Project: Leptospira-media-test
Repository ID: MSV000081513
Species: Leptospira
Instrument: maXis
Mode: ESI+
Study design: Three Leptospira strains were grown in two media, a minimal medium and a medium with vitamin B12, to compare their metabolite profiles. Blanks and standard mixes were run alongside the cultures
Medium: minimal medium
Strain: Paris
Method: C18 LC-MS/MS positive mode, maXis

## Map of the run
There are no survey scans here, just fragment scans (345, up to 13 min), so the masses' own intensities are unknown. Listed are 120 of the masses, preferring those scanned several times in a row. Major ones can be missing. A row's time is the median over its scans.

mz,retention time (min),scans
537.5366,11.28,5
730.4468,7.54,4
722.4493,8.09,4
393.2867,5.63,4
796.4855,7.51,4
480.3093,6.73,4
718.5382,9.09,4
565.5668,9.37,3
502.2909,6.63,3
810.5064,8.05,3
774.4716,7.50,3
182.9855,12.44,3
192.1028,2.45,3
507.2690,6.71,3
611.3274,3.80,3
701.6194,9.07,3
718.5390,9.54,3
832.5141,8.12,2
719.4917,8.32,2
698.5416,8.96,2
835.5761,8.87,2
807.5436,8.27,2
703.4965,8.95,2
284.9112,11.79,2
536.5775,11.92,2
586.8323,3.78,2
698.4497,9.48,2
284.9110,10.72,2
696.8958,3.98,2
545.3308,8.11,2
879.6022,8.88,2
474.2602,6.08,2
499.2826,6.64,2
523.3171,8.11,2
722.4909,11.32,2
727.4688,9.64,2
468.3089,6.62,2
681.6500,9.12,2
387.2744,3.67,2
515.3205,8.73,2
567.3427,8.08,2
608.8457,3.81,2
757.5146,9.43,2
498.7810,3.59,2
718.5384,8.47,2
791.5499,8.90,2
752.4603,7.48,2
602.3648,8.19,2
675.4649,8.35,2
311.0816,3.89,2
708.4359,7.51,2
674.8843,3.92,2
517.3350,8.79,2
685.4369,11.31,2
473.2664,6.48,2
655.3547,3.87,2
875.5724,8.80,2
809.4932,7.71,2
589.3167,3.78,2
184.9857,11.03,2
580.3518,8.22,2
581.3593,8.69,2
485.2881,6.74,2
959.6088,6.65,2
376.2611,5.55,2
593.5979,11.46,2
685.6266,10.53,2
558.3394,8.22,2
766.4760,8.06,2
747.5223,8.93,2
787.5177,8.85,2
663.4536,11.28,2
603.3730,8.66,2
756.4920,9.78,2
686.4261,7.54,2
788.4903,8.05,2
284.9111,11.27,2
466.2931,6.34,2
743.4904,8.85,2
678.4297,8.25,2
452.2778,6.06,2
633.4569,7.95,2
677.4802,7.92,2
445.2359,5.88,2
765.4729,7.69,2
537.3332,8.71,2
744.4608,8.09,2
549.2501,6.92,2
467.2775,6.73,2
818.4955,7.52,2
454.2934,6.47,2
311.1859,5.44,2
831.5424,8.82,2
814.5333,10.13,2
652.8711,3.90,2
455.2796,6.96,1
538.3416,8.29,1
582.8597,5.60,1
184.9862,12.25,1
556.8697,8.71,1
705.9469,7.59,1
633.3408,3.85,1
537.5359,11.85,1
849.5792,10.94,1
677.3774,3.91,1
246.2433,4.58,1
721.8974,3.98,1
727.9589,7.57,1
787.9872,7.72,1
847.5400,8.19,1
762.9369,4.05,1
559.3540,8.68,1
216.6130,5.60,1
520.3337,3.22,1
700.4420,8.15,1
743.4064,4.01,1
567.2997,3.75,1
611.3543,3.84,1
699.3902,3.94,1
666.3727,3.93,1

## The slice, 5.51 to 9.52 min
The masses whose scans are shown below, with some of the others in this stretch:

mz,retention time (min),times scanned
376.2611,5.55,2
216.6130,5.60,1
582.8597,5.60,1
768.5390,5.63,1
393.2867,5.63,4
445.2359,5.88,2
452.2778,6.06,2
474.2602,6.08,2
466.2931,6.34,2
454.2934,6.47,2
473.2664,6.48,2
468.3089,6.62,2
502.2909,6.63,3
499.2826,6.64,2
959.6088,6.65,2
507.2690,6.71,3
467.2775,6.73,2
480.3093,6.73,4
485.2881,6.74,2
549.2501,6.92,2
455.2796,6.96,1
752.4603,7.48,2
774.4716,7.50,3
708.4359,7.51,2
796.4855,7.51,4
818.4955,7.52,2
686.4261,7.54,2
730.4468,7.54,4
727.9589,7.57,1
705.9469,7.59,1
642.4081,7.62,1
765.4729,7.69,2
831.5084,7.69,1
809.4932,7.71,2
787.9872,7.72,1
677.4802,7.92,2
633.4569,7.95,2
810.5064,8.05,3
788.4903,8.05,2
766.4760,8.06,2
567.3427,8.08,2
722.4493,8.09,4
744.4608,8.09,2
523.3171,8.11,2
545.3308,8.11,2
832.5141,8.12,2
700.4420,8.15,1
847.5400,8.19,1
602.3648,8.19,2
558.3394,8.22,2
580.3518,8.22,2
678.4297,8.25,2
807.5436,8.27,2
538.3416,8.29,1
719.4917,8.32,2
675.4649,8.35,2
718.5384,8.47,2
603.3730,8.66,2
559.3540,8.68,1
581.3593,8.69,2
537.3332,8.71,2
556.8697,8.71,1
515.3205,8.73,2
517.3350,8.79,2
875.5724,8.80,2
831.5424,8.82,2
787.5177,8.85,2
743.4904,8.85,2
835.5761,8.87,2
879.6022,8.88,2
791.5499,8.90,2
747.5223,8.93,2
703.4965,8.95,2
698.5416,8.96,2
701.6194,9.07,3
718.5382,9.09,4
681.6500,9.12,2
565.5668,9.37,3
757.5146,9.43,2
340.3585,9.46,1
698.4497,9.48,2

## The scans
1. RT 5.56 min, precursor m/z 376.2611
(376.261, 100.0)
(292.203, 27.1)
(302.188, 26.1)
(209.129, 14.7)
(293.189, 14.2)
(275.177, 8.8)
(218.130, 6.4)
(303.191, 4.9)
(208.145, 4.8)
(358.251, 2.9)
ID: [M+H]+ of C21H33N3O3, probably CC(C)(C)C(=O)Nc1cc(NC(=O)C(C)(C)C)cc(NC(=O)C(C)(C)C)c1. Estimated probability 0.71. Likely class: Benzene and substituted derivatives.
Peak assignments:
- 208.145 C11H18N3O+
- 209.129 C11H17N2O2+
- 275.177 C16H23N2O2+ from *c1cc(NC(=O)C(C)(C)C)cc(NC(=O)C(C)(C)C)c1
- 358.251 C21H32N3O2+
- 376.261 C21H34N3O3+ (precursor)
Structure candidates for C21H33N3O3 [M+H]+, most likely first:
- CC(C)(C)C(=O)Nc1cc(NC(=O)C(C)(C)C)cc(NC(=O)C(C)(C)C)c1, p=0.71
- none of these, p=0.29

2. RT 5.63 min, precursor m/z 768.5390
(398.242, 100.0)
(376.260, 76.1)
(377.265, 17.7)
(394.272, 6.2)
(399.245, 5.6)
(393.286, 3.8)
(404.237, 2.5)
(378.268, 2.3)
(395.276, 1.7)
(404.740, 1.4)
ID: Elutes with scan 1, and the two masses fit one molecule, C21H33N3O3, as [M+H]+ there and [2M+NH4]+ here. [2M+NH4]+ of C21H33N3O3; best candidate, uncertain: CC(C)(C)C(=O)Nc1cc(NC(=O)C(C)(C)C)cc(NC(=O)C(C)(C)C)c1. This ion alone may not settle the call. Estimated probability 0.58.

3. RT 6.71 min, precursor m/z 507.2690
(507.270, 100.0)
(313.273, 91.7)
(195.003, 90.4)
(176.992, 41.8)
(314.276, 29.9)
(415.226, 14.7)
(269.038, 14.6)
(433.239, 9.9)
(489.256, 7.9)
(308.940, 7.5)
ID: Likely the lipid LPG 16:0 (C22H45O9P, [M+Na]+). Estimated probability 0.90.
Peak assignments:
- 176.992 C3H7NaO5P+
- 195.003 C3H9NaO6P+
- 313.273 C19H37O3+
- 415.226 C21H36O6P+
- 489.256 C22H43NaO8P+
- 507.270 C22H45NaO9P+ (precursor)

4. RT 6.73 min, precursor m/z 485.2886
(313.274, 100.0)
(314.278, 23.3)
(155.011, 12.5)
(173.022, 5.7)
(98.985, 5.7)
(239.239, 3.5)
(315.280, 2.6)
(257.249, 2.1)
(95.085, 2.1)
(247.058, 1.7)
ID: Elutes with scan 3, and together they fit one molecule, C22H45O9P, as [M+Na]+ there and [M+H]+ here. C22H45O9P, seen as [M+H]+: LPG 16:0. Belongs to lysophosphatidylglycerol.
Peak assignments:
- 155.011 C3H8O5P+
- 173.022 C3H10O6P+
- 247.058 C6H16O8P+
- 313.274 C19H37O3+

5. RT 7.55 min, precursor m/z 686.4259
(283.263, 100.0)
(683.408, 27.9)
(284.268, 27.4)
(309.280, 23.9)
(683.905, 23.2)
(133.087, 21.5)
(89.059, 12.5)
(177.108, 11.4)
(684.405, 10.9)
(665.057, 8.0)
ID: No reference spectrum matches. No formula scored well. Low-mass fragments fit 133.087 C6H13O3+, 89.059 C4H9O2+.

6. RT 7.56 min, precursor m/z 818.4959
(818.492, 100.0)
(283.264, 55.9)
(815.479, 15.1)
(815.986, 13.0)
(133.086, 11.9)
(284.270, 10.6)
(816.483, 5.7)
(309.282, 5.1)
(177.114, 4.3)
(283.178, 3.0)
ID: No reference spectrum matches. No formula scored well. Low-mass fragments fit 133.086 C6H13O3+.

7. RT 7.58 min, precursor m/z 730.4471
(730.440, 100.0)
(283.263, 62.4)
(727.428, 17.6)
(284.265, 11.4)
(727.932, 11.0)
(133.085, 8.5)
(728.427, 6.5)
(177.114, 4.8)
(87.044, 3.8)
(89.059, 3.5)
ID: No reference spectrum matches. No formula scored well. Low-mass fragments fit 89.059 C4H9O2+, 87.044 C4H7O2+.

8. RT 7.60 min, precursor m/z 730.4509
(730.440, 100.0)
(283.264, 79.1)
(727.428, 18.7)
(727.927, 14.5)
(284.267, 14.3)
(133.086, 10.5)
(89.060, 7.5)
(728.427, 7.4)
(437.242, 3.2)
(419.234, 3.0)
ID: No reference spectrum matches. No formula scored well. Low-mass fragments fit 133.086 C6H13O3+, 89.060 C4H9O2+.

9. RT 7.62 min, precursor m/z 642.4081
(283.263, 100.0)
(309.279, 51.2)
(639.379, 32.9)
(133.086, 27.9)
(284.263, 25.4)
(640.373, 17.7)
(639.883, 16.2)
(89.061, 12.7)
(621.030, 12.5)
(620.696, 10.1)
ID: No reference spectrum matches. No formula scored well. Low-mass fragments fit 133.086 C6H13O3+, 89.061 C4H9O2+.

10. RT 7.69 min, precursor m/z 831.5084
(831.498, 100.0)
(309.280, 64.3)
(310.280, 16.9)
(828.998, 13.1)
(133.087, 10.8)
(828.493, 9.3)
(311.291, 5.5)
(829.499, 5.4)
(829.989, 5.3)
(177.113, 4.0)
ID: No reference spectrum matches. No formula scored well. Low-mass fragments fit 133.087 C6H13O3+.

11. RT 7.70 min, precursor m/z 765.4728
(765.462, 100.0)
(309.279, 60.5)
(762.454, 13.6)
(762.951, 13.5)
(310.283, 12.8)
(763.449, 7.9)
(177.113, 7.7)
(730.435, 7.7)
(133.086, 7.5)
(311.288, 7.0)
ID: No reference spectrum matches. No formula scored well. Losses from the precursor: H2O + NH3 to 730.435. Low-mass fragments fit 133.086 C6H13O3+.

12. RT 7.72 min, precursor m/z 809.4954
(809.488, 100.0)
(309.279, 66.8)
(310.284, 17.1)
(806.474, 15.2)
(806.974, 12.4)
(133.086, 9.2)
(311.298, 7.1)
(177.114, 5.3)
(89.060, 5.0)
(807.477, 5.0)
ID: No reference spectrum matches. No formula scored well. Low-mass fragments fit 133.086 C6H13O3+, 89.060 C4H9O2+.

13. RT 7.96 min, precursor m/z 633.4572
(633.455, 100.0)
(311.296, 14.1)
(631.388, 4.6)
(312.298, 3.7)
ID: Tentative composition C34H65O10+. Estimated probability 0.76.
Peak assignments:
- 311.296 C20H39O2+
- 633.455 C34H65O10+ (precursor)
Structure candidates for C34H64O10 [M+H]+, most likely first:
- CCCCCCCCCCCCCCCCCC(=O)OCCOCCOCCOCCOCCOC(=O)CCCCC(=O)O, p=0.33
- none of these, p=0.67

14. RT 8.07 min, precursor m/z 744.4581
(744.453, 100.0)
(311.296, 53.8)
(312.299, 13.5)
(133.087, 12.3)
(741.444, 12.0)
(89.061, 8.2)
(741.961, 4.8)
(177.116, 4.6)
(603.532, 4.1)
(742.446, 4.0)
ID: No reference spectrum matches. No formula scored well. Low-mass fragments fit 133.087 C6H13O3+, 89.061 C4H9O2+.

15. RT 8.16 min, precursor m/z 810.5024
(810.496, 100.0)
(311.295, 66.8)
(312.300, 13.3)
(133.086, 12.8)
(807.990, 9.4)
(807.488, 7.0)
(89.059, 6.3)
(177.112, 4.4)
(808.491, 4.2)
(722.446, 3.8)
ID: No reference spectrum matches. No formula scored well. Low-mass fragments fit 133.086 C6H13O3+, 89.059 C4H9O2+.

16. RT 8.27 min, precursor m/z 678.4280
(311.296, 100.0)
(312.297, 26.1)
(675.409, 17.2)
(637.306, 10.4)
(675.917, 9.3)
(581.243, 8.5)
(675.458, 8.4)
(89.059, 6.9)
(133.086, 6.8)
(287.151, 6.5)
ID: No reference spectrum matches. No formula scored well. Low-mass fragments fit 133.086 C6H13O3+, 89.059 C4H9O2+.

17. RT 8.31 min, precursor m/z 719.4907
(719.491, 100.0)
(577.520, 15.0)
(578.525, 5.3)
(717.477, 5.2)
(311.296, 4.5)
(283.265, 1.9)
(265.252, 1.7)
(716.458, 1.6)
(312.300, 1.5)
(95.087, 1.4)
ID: Composition C36H72NaO12+; not identified further. This ion alone may not settle the call.

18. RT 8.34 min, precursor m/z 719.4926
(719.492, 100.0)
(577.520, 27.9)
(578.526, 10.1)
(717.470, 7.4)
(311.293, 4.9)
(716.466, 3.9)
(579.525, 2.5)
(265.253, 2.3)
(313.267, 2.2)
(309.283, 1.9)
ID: Tentatively CCCCCCCCCCCCCCCC(=O)OCCOCCOCCOCCOCCOCCOCCOCCOCCOCCO or a related isomer (C36H72O12, [M+Na]+). Estimated probability 0.69. Likely class: Fatty Acyls. This ion alone may not settle the call.
Peak assignments:
- 265.253 C18H33O+
- 311.293 C20H39O2+
- 719.492 C36H72NaO12+ (precursor)

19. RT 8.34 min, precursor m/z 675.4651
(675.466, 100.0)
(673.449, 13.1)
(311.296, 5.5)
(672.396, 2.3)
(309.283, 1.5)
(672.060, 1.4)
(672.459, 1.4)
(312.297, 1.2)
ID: Composition C34H68NaO11+; not identified further. This ion alone may not settle the call.

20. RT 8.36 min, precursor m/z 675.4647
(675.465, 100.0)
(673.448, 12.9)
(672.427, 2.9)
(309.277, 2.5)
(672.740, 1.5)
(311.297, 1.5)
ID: Composition C34H68NaO11+; not identified further. This ion alone may not settle the call.

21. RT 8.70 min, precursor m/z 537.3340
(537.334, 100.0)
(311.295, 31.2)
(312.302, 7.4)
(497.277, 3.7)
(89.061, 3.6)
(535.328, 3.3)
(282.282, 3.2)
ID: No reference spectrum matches. Candidate ion formulas, none certain: C30H50O6P+, score 0.08.

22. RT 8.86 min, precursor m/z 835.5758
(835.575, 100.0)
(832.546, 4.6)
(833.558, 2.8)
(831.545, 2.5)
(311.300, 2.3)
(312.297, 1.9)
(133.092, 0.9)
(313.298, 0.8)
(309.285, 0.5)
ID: Tentative composition C42H84NaO14+.

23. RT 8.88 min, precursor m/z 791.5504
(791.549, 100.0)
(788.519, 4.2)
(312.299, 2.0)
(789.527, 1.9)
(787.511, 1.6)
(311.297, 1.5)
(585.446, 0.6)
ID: Composition C40H80NaO13+; not identified further. This ion alone may not settle the call.

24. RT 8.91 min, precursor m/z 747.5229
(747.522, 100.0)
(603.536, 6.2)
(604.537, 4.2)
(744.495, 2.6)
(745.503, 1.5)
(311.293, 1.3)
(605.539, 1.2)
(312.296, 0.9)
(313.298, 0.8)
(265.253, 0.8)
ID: Tentative composition C38H76NaO12+. This scan alone may not settle the call. Estimated probability 0.70.
Peak assignments:
- 265.253 C18H33O+
- 311.293 C20H39O2+
- 747.522 C38H76NaO12+ (precursor)
Structure candidates for C38H76O12 [M+Na]+, most likely first:
- CCCCCCCCCCCCCCCCCC(=O)OCCOCCOCCOCCOCCOCCOCCOCCOCCOCCO, p=0.26
- none of these, p=0.74

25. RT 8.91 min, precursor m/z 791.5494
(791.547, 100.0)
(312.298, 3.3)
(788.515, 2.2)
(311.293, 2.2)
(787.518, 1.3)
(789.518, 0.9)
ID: Composition C40H80NaO13+; not identified further. This ion alone may not settle the call.

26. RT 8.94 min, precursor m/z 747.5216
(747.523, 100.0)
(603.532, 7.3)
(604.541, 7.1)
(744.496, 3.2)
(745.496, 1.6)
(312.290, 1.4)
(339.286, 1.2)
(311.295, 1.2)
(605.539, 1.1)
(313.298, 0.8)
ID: Tentative composition C38H76NaO12+. This scan alone may not settle the call. Estimated probability 0.70.
Peak assignments:
- 311.295 C20H39O2+
- 339.286 C19H40NaO3+
- 747.523 C38H76NaO12+ (precursor)
Structure candidates for C38H76O12 [M+Na]+, most likely first:
- CCCCCCCCCCCCCCCCCC(=O)OCCOCCOCCOCCOCCOCCOCCOCCOCCOCCO, p=0.26
- none of these, p=0.74

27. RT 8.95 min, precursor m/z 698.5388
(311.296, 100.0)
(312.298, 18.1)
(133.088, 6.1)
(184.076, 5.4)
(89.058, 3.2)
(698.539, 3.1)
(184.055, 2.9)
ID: Tentatively CCCCCCCCCCCCCCCCCC(=O)OCCOCCOCCOCCOCCOCCOCCOCCOCCO or a related isomer (C36H72O11, [M+NH4]+). Estimated probability 0.69. Likely class: Fatty Acyls.
Peak assignments:
- 184.076 C12H10NO+
- 311.296 C20H39O2+
- 698.539 C36H76NO11+ (precursor)

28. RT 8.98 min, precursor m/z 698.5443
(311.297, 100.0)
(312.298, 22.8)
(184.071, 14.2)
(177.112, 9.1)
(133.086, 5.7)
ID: Tentative composition C36H76NO11+. This scan alone may not settle the call.

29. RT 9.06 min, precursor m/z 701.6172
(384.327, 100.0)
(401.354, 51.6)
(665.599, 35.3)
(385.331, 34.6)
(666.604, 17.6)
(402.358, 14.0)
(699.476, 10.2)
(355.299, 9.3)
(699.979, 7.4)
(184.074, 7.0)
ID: Tentative composition C44H81N2O4+. Estimated probability 0.67. Likely class: Fatty Acyls.
Peak assignments:
- 355.299 C25H39O+
- 384.327 C26H42NO+
- 401.354 C26H45N2O+
- 665.599 C44H77N2O2+
Structure candidates for C44H80N2O4 [M+H]+, most likely first:
- CCCCCCC(O)CCCCCCCCCCC(=O)NCc1cccc(CNC(=O)CCCCCCCCCCC(O)CCCCCC)c1, p=0.28
- CCCCCCC(O)CCCCCCCCCCC(=O)NCc1ccc(CNC(=O)CCCCCCCCCCC(O)CCCCCC)cc1, p=0.17
- CCCCCCCC(O)CCCCCCCCCC(=O)NCc1cccc(CNC(=O)CCCCCCCCCC(O)CCCCCCC)c1, p=0.03
- none of these, p=0.52

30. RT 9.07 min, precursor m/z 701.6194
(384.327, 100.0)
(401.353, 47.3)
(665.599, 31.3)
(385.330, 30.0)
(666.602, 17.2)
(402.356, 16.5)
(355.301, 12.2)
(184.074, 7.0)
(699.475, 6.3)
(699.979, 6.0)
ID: Tentative composition C44H81N2O4+. Estimated probability 0.67. Likely class: Fatty Acyls.
Peak assignments:
- 355.301 C25H39O+
- 384.327 C26H42NO+
- 401.353 C26H45N2O+
- 665.599 C44H77N2O2+
- 666.602 C44H78N2O2+•
Structure candidates for C44H80N2O4 [M+H]+, most likely first:
- CCCCCCC(O)CCCCCCCCCCC(=O)NCc1cccc(CNC(=O)CCCCCCCCCCC(O)CCCCCC)c1, p=0.28
- CCCCCCC(O)CCCCCCCCCCC(=O)NCc1ccc(CNC(=O)CCCCCCCCCCC(O)CCCCCC)cc1, p=0.17
- CCCCCCCC(O)CCCCCCCCCC(=O)NCc1cccc(CNC(=O)CCCCCCCCCC(O)CCCCCCC)c1, p=0.03
- none of these, p=0.52

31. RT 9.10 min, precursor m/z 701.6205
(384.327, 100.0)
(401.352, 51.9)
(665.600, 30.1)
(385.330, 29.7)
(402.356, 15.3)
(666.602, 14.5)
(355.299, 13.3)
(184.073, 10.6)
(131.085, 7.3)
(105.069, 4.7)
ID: Tentative composition C44H81N2O4+. Estimated probability 0.67. Likely class: Fatty Acyls.
Peak assignments:
- 105.069 C8H9+
- 131.085 C10H11+
- 355.299 C25H39O+
- 384.327 C26H42NO+
- 401.352 C26H45N2O+
- 665.600 C44H77N2O2+
Structure candidates for C44H80N2O4 [M+H]+, most likely first:
- CCCCCCC(O)CCCCCCCCCCC(=O)NCc1cccc(CNC(=O)CCCCCCCCCCC(O)CCCCCC)c1, p=0.28
- CCCCCCC(O)CCCCCCCCCCC(=O)NCc1ccc(CNC(=O)CCCCCCCCCCC(O)CCCCCC)cc1, p=0.17
- CCCCCCCC(O)CCCCCCCCCC(=O)NCc1cccc(CNC(=O)CCCCCCCCCC(O)CCCCCCC)c1, p=0.03
- none of these, p=0.52

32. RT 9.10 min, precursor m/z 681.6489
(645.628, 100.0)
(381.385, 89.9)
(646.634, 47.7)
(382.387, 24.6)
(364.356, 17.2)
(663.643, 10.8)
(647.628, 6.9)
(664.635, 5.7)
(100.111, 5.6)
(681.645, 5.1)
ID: Tentatively CCCCCCC(O)CCCCCCCCCCC(=O)NCCCCCCNC(=O)CCCCCCCCCCC(O)CCCCCC or a related isomer (C42H84N2O4, [M+H]+). Estimated probability 0.51. Likely class: Fatty Acyls.
Peak assignments:
- 100.111 C6H14N+
- 364.356 C24H46NO+
- 381.385 C24H49N2O+
- 645.628 C42H81N2O2+
- 663.643 C42H83N2O3+
- 681.645 C42H85N2O4+ (precursor)

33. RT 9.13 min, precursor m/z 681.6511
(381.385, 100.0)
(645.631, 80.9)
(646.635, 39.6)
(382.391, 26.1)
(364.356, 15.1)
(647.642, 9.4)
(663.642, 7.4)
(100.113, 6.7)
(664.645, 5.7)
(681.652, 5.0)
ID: Tentatively CCCCCCC(O)CCCCCCCCCCC(=O)NCCCCCCNC(=O)CCCCCCCCCCC(O)CCCCCC or a related isomer (C42H84N2O4, [M+H]+). Estimated probability 0.51. Likely class: Fatty Acyls.
Peak assignments:
- 100.113 C6H14N+
- 364.356 C24H46NO+
- 381.385 C24H49N2O+
- 645.631 C42H81N2O2+
- 663.642 C42H83N2O3+
- 681.652 C42H85N2O4+ (precursor)

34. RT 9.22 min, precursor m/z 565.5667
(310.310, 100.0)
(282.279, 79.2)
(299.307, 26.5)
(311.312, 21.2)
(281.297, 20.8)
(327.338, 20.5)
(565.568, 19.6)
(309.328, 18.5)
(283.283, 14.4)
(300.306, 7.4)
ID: [M+H]+ of C36H72N2O2; probably N-[2-(hexadecanoylamino)ethyl]octadecanamide, CCCCCCCCCCCCCCCCCC(=O)NCCNC(=O)CCCCCCCCCCCCCCC or a near isomer. Estimated probability 0.73. Likely class: Fatty Acyls.
Peak assignments:
- 282.279 C18H36NO+
- 299.307 C18H39N2O+
- 309.328 C20H41N2+
- 310.310 C20H40NO+
- 327.338 C20H43N2O+
- 565.568 C36H73N2O2+ (precursor)

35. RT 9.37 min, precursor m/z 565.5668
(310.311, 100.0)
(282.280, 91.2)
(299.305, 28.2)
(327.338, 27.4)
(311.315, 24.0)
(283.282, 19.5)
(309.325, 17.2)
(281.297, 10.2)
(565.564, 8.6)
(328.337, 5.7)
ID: [M+H]+ of C36H72N2O2; probably N-[2-(hexadecanoylamino)ethyl]octadecanamide, CCCCCCCCCCCCCCCCCC(=O)NCCNC(=O)CCCCCCCCCCCCCCC or a near isomer. Estimated probability 0.73. Likely class: Fatty Acyls.
Peak assignments:
- 282.280 C18H36NO+
- 299.305 C18H39N2O+
- 309.325 C20H41N2+
- 310.311 C20H40NO+
- 327.338 C20H43N2O+
- 565.564 C36H73N2O2+ (precursor)

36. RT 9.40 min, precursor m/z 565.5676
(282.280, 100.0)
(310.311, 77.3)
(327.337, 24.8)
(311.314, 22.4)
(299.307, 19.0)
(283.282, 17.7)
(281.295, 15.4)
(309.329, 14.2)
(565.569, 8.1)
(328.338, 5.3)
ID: [M+H]+ of C36H72N2O2; probably N-[2-(hexadecanoylamino)ethyl]octadecanamide, CCCCCCCCCCCCCCCCCC(=O)NCCNC(=O)CCCCCCCCCCCCCCC or a near isomer. Estimated probability 0.73. Likely class: Fatty Acyls.
Peak assignments:
- 281.295 C18H37N2+
- 282.280 C18H36NO+
- 299.307 C18H39N2O+
- 310.311 C20H40NO+
- 327.337 C20H43N2O+
- 565.569 C36H73N2O2+ (precursor)

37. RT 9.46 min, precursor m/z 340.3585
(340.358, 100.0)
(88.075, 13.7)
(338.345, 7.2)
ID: Likely formula C22H45NO ([M+H]+, ion C22H46NO+). Estimated probability 0.93.
Peak assignments:
- 88.075 C4H10NO+
- 340.358 C22H46NO+ (precursor)
Structure candidates for C22H45NO [M+H]+, most likely first:
- 4-octadecylmorpholine, CCCCCCCCCCCCCCCCCCN1CCOCC1, p=0.15
- N-octadecylbutanamide, CCCCCCCCCCCCCCCCCCNC(=O)CCC, p=0.04
- none of these, p=0.81

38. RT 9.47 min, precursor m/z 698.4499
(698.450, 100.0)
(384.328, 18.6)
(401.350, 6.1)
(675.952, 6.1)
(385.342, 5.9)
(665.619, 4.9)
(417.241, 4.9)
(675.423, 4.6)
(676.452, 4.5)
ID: Reads as siloxane background ion. This scan alone may not settle the call. Estimated probability 0.90.

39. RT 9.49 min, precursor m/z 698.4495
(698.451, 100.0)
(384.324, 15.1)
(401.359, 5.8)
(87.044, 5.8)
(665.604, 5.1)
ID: Reads as siloxane background ion. This scan alone may not settle the call. Estimated probability 0.93.

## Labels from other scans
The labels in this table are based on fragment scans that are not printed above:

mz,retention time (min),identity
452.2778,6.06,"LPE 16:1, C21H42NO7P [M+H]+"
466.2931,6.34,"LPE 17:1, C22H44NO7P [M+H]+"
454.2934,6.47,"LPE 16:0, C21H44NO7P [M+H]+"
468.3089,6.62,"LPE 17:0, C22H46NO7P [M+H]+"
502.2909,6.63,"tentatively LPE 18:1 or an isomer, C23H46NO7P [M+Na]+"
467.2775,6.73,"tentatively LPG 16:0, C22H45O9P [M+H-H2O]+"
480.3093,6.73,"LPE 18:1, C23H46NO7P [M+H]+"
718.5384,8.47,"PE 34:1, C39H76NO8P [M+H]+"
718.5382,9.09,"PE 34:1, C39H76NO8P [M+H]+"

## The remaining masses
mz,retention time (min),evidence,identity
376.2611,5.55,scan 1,"likely CC(C)(C)C(=O)Nc1cc(NC(=O)C(C)(C)C)cc(NC(=O)C(C)(C)C)c1, C21H33N3O3 [M+H]+, usually a lab contaminant"
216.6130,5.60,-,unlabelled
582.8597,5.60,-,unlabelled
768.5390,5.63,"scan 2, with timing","probably [2M+NH4]+ of the molecule that gives 376.2611 (C21H33N3O3), usually a lab contaminant"
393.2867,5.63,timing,"probably [M+NH4]+ of the molecule that gives 376.2611 (C21H33N3O3), usually a lab contaminant"
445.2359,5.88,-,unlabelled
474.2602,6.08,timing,probably [M+Na]+ of the molecule that gives 452.2778 (LPE 16:1)
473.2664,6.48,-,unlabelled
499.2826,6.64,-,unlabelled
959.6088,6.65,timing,probably [2M+H]+ of the molecule that gives 480.3093 (LPE 18:1)
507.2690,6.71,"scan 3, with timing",probably [M+Na]+ of the molecule that gives 485.2881 (putatively LPG 16:0)
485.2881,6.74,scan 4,"putatively LPG 16:0, C22H45O9P [M+H]+"
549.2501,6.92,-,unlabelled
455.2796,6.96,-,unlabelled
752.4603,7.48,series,"likely an ethoxylated polymer, one of a series 44.026 Da apart in neutral mass"
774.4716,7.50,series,"likely an ethoxylated polymer, one of a series 44.026 Da apart in neutral mass"
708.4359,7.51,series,"likely an ethoxylated polymer, one of a series 44.026 Da apart in neutral mass"
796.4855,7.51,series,"likely an ethoxylated polymer, one of a series 44.026 Da apart in neutral mass"
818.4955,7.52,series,"likely an ethoxylated polymer, one of a series 44.026 Da apart in neutral mass"
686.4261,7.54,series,"likely an ethoxylated polymer, one of a series 44.026 Da apart in neutral mass"
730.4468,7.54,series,"likely an ethoxylated polymer, one of a series 44.026 Da apart in neutral mass"
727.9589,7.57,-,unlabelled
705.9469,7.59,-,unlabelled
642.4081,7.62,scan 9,unlabelled
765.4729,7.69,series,"likely an ethoxylated polymer, one of a series 44.026 Da apart in neutral mass"
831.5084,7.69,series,"likely an ethoxylated polymer, one of a series 44.026 Da apart in neutral mass"
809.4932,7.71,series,"likely an ethoxylated polymer, one of a series 44.026 Da apart in neutral mass"
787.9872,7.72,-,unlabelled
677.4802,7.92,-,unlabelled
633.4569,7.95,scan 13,tentatively C34H65O10+
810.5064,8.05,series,"likely an ethoxylated polymer, one of a series 44.026 Da apart in neutral mass"
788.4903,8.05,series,"likely an ethoxylated polymer, one of a series 44.026 Da apart in neutral mass"
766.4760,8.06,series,"likely an ethoxylated polymer, one of a series 44.026 Da apart in neutral mass"
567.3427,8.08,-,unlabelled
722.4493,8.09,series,"likely an ethoxylated polymer, one of a series 44.026 Da apart in neutral mass"
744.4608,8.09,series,"likely an ethoxylated polymer, one of a series 44.026 Da apart in neutral mass"
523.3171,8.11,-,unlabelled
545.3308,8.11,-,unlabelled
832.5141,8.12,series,"likely an ethoxylated polymer, one of a series 44.026 Da apart in neutral mass"
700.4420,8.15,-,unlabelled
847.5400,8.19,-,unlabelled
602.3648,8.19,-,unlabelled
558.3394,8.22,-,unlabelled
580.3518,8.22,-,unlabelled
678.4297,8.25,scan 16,unlabelled
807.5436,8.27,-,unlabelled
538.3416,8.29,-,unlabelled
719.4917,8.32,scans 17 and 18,"tentatively CCCCCCCCCCCCCCCC(=O)OCCOCCOCCOCCOCCOCCOCCOCCOCCOCCO or an isomer, C36H72O12 [M+Na]+, usually a lab contaminant"
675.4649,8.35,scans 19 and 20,probably C34H68NaO11+
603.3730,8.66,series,"likely an ethoxylated polymer, one of a series 44.026 Da apart in neutral mass"
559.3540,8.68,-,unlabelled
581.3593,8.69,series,"likely an ethoxylated polymer, one of a series 44.026 Da apart in neutral mass"
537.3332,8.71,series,"likely an ethoxylated polymer, one of a series 44.026 Da apart in neutral mass"
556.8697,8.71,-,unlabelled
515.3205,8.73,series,"likely an ethoxylated polymer, one of a series 44.026 Da apart in neutral mass"
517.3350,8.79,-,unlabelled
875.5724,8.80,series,"likely an ethoxylated polymer, one of a series 44.026 Da apart in neutral mass"
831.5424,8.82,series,"likely an ethoxylated polymer, one of a series 44.026 Da apart in neutral mass"
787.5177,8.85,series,"likely an ethoxylated polymer, one of a series 44.026 Da apart in neutral mass"
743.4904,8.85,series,"likely an ethoxylated polymer, one of a series 44.026 Da apart in neutral mass"
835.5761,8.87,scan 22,tentatively C42H84NaO14+
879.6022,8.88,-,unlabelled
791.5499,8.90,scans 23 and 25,probably C40H80NaO13+
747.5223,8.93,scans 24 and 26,tentatively C38H76NaO12+
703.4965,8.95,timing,"probably [M+Na]+ of the molecule that gives 698.5416 (C36H72O11), usually a lab contaminant"
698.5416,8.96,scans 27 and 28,"tentatively CCCCCCCCCCCCCCCCCC(=O)OCCOCCOCCOCCOCCOCCOCCOCCOCCO or an isomer, C36H72O11 [M+NH4]+, usually a lab contaminant"
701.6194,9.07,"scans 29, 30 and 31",tentatively C44H81N2O4+
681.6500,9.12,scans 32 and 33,"tentatively CCCCCCC(O)CCCCCCCCCCC(=O)NCCCCCCNC(=O)CCCCCCCCCCC(O)CCCCCC or an isomer, C42H84N2O4 [M+H]+, usually a lab contaminant"
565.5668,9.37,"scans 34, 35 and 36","likely N-[2-(hexadecanoylamino)ethyl]octadecanamide or an isomer, C36H72N2O2 [M+H]+, usually a lab contaminant"
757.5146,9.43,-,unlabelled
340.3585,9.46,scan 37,probably C22H45NO [M+H]+
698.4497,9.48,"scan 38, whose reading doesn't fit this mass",unlabelled

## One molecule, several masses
- At 5.55 min, 3 masses probably come from one molecule, likely CC(C)(C)C(=O)Nc1cc(NC(=O)C(C)(C)C)cc(NC(=O)C(C)(C)C)c1 (C21H33N3O3), usually a lab contaminant: 376.2611 [M+H]+, 393.2867 [M+NH4]+ and 768.5390 [2M+NH4]+.
- At 6.06 min, 2 masses probably come from one molecule, LPE 16:1 (C21H42NO7P): 452.2778 [M+H]+ and 474.2602 [M+Na]+.
- At 6.73 min, 2 masses probably come from one molecule, LPE 18:1 (C23H46NO7P): 480.3093 [M+H]+ and 959.6088 [2M+H]+.
- At 6.74 min, 2 masses probably come from one molecule, putatively LPG 16:0 (C22H45O9P): 485.2881 [M+H]+ and 507.2690 [M+Na]+.
- At 8.96 min, 2 masses probably come from one molecule, tentatively CCCCCCCCCCCCCCCCCC(=O)OCCOCCOCCOCCOCCOCCOCCOCCOCCO or an isomer (C36H72O11), usually a lab contaminant: 698.5416 [M+NH4]+ and 703.4965 [M+Na]+.